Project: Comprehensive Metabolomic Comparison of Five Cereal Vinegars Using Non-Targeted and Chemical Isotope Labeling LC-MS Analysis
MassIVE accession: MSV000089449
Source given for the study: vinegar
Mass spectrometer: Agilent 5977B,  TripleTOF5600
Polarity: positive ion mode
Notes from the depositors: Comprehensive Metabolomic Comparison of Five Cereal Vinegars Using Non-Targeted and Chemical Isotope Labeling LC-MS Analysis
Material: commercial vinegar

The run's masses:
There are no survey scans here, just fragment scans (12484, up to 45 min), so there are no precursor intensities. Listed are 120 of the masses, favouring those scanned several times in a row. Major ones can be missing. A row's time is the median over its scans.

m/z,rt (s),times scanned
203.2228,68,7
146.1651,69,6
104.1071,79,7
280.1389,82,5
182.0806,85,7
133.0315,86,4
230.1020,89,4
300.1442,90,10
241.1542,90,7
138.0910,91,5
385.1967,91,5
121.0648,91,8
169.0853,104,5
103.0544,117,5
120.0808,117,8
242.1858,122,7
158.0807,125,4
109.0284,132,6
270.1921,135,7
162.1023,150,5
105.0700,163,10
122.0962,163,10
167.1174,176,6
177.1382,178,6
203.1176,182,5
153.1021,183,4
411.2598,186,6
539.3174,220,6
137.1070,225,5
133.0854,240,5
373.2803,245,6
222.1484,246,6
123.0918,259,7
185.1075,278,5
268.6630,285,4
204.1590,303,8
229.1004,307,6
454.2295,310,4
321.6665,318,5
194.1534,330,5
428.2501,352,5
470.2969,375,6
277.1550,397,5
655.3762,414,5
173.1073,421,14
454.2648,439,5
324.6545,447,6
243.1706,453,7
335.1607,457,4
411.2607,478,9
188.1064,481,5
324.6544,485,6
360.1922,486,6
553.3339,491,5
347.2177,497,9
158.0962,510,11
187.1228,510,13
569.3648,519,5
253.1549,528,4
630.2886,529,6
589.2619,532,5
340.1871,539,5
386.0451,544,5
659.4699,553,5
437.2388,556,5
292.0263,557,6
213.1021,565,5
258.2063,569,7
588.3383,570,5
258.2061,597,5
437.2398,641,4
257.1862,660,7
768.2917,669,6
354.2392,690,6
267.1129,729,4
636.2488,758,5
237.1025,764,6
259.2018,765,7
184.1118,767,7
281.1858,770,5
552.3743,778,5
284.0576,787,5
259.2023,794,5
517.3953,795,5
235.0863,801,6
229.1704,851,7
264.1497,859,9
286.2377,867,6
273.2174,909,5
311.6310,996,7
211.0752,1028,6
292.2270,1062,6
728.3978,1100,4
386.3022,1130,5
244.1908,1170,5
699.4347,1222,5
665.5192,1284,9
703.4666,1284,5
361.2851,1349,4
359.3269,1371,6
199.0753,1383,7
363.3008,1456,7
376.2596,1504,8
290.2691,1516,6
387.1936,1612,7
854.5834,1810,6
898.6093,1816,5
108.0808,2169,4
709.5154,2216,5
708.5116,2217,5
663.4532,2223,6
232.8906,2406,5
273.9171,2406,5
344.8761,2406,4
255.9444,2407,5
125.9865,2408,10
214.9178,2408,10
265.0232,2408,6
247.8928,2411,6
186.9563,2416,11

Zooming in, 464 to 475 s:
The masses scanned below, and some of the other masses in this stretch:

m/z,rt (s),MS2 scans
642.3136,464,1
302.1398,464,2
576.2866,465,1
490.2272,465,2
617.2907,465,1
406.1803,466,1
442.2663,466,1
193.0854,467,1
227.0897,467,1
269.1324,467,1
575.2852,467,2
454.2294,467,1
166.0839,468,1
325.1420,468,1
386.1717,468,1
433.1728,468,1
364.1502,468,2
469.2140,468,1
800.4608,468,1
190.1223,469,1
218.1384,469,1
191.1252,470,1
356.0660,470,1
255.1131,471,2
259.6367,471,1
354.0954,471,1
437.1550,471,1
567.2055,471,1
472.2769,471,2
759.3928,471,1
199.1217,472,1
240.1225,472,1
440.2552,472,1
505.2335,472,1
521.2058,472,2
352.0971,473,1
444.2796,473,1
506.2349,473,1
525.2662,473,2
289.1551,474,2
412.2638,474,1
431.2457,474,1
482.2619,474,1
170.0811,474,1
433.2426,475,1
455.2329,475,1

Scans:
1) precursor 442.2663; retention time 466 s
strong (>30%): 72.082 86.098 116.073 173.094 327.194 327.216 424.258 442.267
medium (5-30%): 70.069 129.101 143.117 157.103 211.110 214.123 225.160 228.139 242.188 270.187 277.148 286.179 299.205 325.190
Precursor loses H2O to 424.258.

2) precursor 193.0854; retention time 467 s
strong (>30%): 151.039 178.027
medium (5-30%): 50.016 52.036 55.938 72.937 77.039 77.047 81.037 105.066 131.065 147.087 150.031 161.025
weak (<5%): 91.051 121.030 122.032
Precursor loses C3H6 to 151.039. Low-mass fragments fit 77.039 C6H5+.

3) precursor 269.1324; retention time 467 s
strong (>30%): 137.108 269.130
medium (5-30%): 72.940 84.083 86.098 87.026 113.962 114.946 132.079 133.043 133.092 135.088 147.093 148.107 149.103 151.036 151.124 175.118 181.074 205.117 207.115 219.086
Precursor loses CH2O2 + H2O to 205.117. Low-mass fragments fit 151.124 C9H15N2+, 148.107 C5H14N3O2+, 137.108 C8H13N2+.

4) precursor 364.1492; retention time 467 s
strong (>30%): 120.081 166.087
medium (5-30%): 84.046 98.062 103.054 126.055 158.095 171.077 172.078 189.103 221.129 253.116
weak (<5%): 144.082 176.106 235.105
The ion is C17H22N3O6+.
Peak assignments: 221.129 C12H17N2O2+; 189.103 C11H13N2O+; 171.077 C7H11N2O3+; 166.087 C9H12NO2+; 144.082 C10H10N+; 126.055 C6H8NO2+; 120.081 C8H10N+; 103.054 C8H7+

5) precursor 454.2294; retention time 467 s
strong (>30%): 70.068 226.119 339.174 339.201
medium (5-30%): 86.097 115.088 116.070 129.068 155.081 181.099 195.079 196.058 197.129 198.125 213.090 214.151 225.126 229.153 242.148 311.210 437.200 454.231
Low-mass fragments fit 116.070 C5H10NO2+, 86.097 C5H12N+.

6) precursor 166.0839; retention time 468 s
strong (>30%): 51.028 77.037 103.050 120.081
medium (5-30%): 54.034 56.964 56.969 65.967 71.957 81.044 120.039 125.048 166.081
Ion formula probably C7H13NNaO2+. Another ion of the same compound would help confirm this.

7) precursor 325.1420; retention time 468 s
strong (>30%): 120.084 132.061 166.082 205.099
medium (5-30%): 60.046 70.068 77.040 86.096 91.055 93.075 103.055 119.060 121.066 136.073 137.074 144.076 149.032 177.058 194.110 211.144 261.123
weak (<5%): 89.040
Low-mass fragments fit 144.076 C5H10N3O2+, 103.055 C8H7+, 91.055 C7H7+, 86.096 C5H12N+.

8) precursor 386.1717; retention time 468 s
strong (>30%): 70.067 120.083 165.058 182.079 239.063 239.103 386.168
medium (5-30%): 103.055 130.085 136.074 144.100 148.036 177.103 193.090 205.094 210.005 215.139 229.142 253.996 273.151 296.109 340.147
Likely formula C20H23N3O5 ([M+H]+, ion C20H24N3O5+).

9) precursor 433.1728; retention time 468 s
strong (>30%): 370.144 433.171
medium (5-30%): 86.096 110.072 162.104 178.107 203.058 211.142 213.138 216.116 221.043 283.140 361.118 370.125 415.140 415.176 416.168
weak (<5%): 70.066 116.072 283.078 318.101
Low-mass fragments fit 86.096 C5H12N+, 70.066 C4H8N+. Commonly read as 86.096 (leucine or isoleucine immonium), though other structures fit.

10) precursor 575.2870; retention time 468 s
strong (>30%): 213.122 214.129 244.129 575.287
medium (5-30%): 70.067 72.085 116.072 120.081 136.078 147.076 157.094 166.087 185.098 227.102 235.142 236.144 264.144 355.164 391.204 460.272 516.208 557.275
Precursor loses H2O to 557.275. Low-mass fragments fit 147.076 C5H11N2O3+, 120.081 C8H10N+, 116.072 C5H10NO2+.

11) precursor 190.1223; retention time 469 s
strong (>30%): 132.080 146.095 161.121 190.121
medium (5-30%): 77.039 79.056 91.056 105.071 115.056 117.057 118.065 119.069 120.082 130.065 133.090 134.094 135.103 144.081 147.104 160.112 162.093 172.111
Likely formula C12H15NO ([M+H]+, ion C12H16NO+).
Peak assignments: 190.121 precursor; 161.121 C11H15N+•; 160.112 C11H14N+; 147.104 C10H13N+•; 144.081 C10H10N+; 132.080 C9H10N+; 130.065 C9H8N+; 120.082 C8H10N+; 118.065 C8H8N+; 117.057 C8H7N+•; 105.071 C8H9+; 77.039 C6H5+

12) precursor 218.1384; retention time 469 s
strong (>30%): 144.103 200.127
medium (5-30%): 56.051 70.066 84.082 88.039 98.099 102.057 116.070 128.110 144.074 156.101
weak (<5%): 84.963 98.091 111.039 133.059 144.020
Ion formula probably C10H20NO4+. This spectrum alone may not be enough to confirm it.
Peak assignments: 200.127 C10H18NO3+; 156.101 C8H14NO2+; 144.103 C7H14NO2+; 116.070 C5H10NO2+; 88.039 C3H6NO2+; 70.066 C4H8N+

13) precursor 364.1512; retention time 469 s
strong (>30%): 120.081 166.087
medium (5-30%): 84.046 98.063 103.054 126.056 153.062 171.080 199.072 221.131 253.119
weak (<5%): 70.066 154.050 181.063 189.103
The ion is C17H22N3O6+.
Peak assignments: 253.119 C12H17N2O4+; 199.072 C8H11N2O4+; 189.103 C11H13N2O+; 171.080 C12H11O+; 166.087 C9H12NO2+; 154.050 C7H8NO3+; 126.056 C6H8NO2+; 120.081 C8H10N+; 103.054 C8H7+; 70.066 C4H8N+

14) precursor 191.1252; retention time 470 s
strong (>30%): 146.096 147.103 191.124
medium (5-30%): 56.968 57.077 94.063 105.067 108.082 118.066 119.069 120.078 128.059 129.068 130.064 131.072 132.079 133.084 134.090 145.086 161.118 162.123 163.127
The ion is C12H16NO+. What was isolated is the M+1 isotope of that ion.

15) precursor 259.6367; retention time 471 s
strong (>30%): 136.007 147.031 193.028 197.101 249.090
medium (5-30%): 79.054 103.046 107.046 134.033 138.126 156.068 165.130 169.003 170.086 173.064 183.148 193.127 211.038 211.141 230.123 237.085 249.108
No confident match or formula.

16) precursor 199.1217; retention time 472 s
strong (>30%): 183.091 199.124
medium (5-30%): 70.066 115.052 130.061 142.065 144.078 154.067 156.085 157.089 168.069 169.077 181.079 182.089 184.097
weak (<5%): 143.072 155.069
Ion formula probably C13H15N2+.
Chance of each structure for C13H14N2 [M+H]+: CN(C)c1ccc(-c2ccncc2)cc1: 0.13; not listed: 0.87
Peak assignments: 199.124 precursor; 183.091 C12H11N2+; 157.089 C11H11N+•; 142.065 C10H8N+; 70.066 C4H8N+

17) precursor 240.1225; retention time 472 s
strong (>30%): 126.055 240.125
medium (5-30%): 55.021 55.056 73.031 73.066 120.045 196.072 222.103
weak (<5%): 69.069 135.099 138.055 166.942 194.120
Candidate ion formulas, none certain: C12H18NO4+, score 0.79. Top candidate: [M+H]+ of C12H17NO4. Assuming C12H18NO4+: fragment formulas: 138.055 C7H8NO2+, 126.055 C6H8NO2+, 120.045 C7H6NO+, 73.066 C4H9O+, 69.069 C5H9+.

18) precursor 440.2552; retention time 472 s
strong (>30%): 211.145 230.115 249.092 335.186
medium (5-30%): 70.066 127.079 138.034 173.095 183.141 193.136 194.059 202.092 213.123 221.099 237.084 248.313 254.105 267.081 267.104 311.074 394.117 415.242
Ion formula probably C25H34N3O4+. This spectrum alone may not be enough to confirm it.
Chance of each structure for C25H33N3O4 [M+H]+: COC(=O)C(Cc1ccccc1)NC(=O)C(CC(C)C)NC(=O)C(N)Cc1ccccc1: 0.15; COC(=O)C(Cc1ccccc1)NC(=O)C(Cc1ccccc1)NC(=O)C(N)CC(C)C (in silico): 0.04; not listed: 0.81
Peak assignments: 249.092 C17H13O2+; 230.115 C9H16N3O4+; 213.123 C10H17N2O3+; 211.145 C11H19N2O2+; 194.059 C13H8NO+; 173.095 C12H13O+

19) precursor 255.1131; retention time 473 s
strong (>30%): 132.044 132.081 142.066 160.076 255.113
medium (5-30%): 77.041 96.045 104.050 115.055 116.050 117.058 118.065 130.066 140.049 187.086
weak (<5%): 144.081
Likely formula C15H14N2O2 ([M+H]+, ion C15H15N2O2+). Likely class: Pyrrolidines.
Chance of each structure for C15H14N2O2 [M+H]+: O=C1Nc2ccccc2C12CCNC2c1ccco1 (in silico): 0.17; not listed: 0.83
Peak assignments: 255.113 precursor; 187.086 C11H11N2O+; 160.076 C10H10NO+; 144.081 C10H10N+; 142.066 C10H8N+; 140.049 C10H6N+; 132.081 C9H10N+; 132.044 C8H6NO+; 130.066 C9H8N+; 118.065 C8H8N+; 117.058 C8H7N+•; 116.050 C8H6N+; 115.055 C9H7+; 104.050 C7H6N+; 96.045 C5H6NO+

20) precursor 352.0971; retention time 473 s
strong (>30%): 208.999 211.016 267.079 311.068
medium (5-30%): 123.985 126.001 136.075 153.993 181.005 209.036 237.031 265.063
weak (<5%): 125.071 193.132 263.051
Candidate ion formulas, none certain: C15H18N3O5S+, score 0.08.

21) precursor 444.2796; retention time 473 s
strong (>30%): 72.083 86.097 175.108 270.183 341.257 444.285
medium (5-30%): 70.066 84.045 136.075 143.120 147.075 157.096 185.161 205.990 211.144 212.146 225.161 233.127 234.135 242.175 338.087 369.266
Low-mass fragments fit 86.097 C5H12N+, 84.045 C4H6NO+, 70.066 C4H8N+. Commonly read as 86.097 (leucine or isoleucine immonium), though other structures fit.

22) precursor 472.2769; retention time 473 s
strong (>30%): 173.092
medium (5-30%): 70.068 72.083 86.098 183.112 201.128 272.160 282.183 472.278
Likely formula C21H37N5O7 ([M+H]+, ion C21H38N5O7+). Likely class: Polypeptides.
Chance of each structure for C21H37N5O7 [M+H]+: CC(C)C(NC(=O)C(N)C(C)O)C(=O)NC(C(=O)N1CCCC1C(=O)NCC(=O)O)C(C)C: 0.06; CC(C)C(N)C(=O)NC(C(=O)NC(C(=O)N1CCCC1C(=O)NCC(=O)O)C(C)C)C(C)O (in silico): 0.05; CCC(C)C(N)C(=O)NC(CO)C(=O)NC(C(=O)N1CCCC1C(=O)NCC(=O)O)C(C)C (in silico): 0.04; not listed: 0.85
Peak assignments: 472.278 precursor; 272.160 C12H22N3O4+; 201.128 C14H17O+; 183.112 C9H15N2O2+; 173.092 C7H13N2O3+

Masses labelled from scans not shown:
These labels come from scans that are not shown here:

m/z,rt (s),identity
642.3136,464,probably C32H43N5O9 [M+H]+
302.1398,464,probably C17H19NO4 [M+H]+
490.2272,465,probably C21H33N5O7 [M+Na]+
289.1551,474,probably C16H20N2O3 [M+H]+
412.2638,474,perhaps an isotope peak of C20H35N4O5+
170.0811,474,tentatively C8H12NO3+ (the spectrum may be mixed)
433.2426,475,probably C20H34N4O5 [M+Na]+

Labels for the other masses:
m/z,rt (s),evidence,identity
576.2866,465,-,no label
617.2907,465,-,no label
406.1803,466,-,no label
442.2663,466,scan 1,no label
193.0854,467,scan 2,no label
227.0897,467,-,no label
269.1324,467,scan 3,no label
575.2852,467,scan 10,no label
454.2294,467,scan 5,no label
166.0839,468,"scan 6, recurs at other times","tentatively C7H13NNaO2+ (perhaps background, or a peak's tail)"
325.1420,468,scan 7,no label
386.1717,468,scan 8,probably C20H23N3O5 [M+H]+
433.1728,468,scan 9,no label
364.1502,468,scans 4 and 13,C17H22N3O6+
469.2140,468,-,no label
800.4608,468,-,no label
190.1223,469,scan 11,probably C12H15NO [M+H]+
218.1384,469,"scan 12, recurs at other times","tentatively C10H20NO4+ (perhaps background, or a peak's tail)"
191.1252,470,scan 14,perhaps an isotope peak of C12H16NO+
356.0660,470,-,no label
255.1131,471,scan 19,probably C15H14N2O2 [M+H]+
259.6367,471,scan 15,no label
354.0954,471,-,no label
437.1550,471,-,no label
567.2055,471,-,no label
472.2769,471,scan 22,probably C21H37N5O7 [M+H]+
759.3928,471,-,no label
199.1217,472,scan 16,tentatively C13H15N2+
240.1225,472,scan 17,no label
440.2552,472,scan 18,tentatively C25H34N3O4+
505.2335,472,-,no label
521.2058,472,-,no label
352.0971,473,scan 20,no label
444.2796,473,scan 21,no label
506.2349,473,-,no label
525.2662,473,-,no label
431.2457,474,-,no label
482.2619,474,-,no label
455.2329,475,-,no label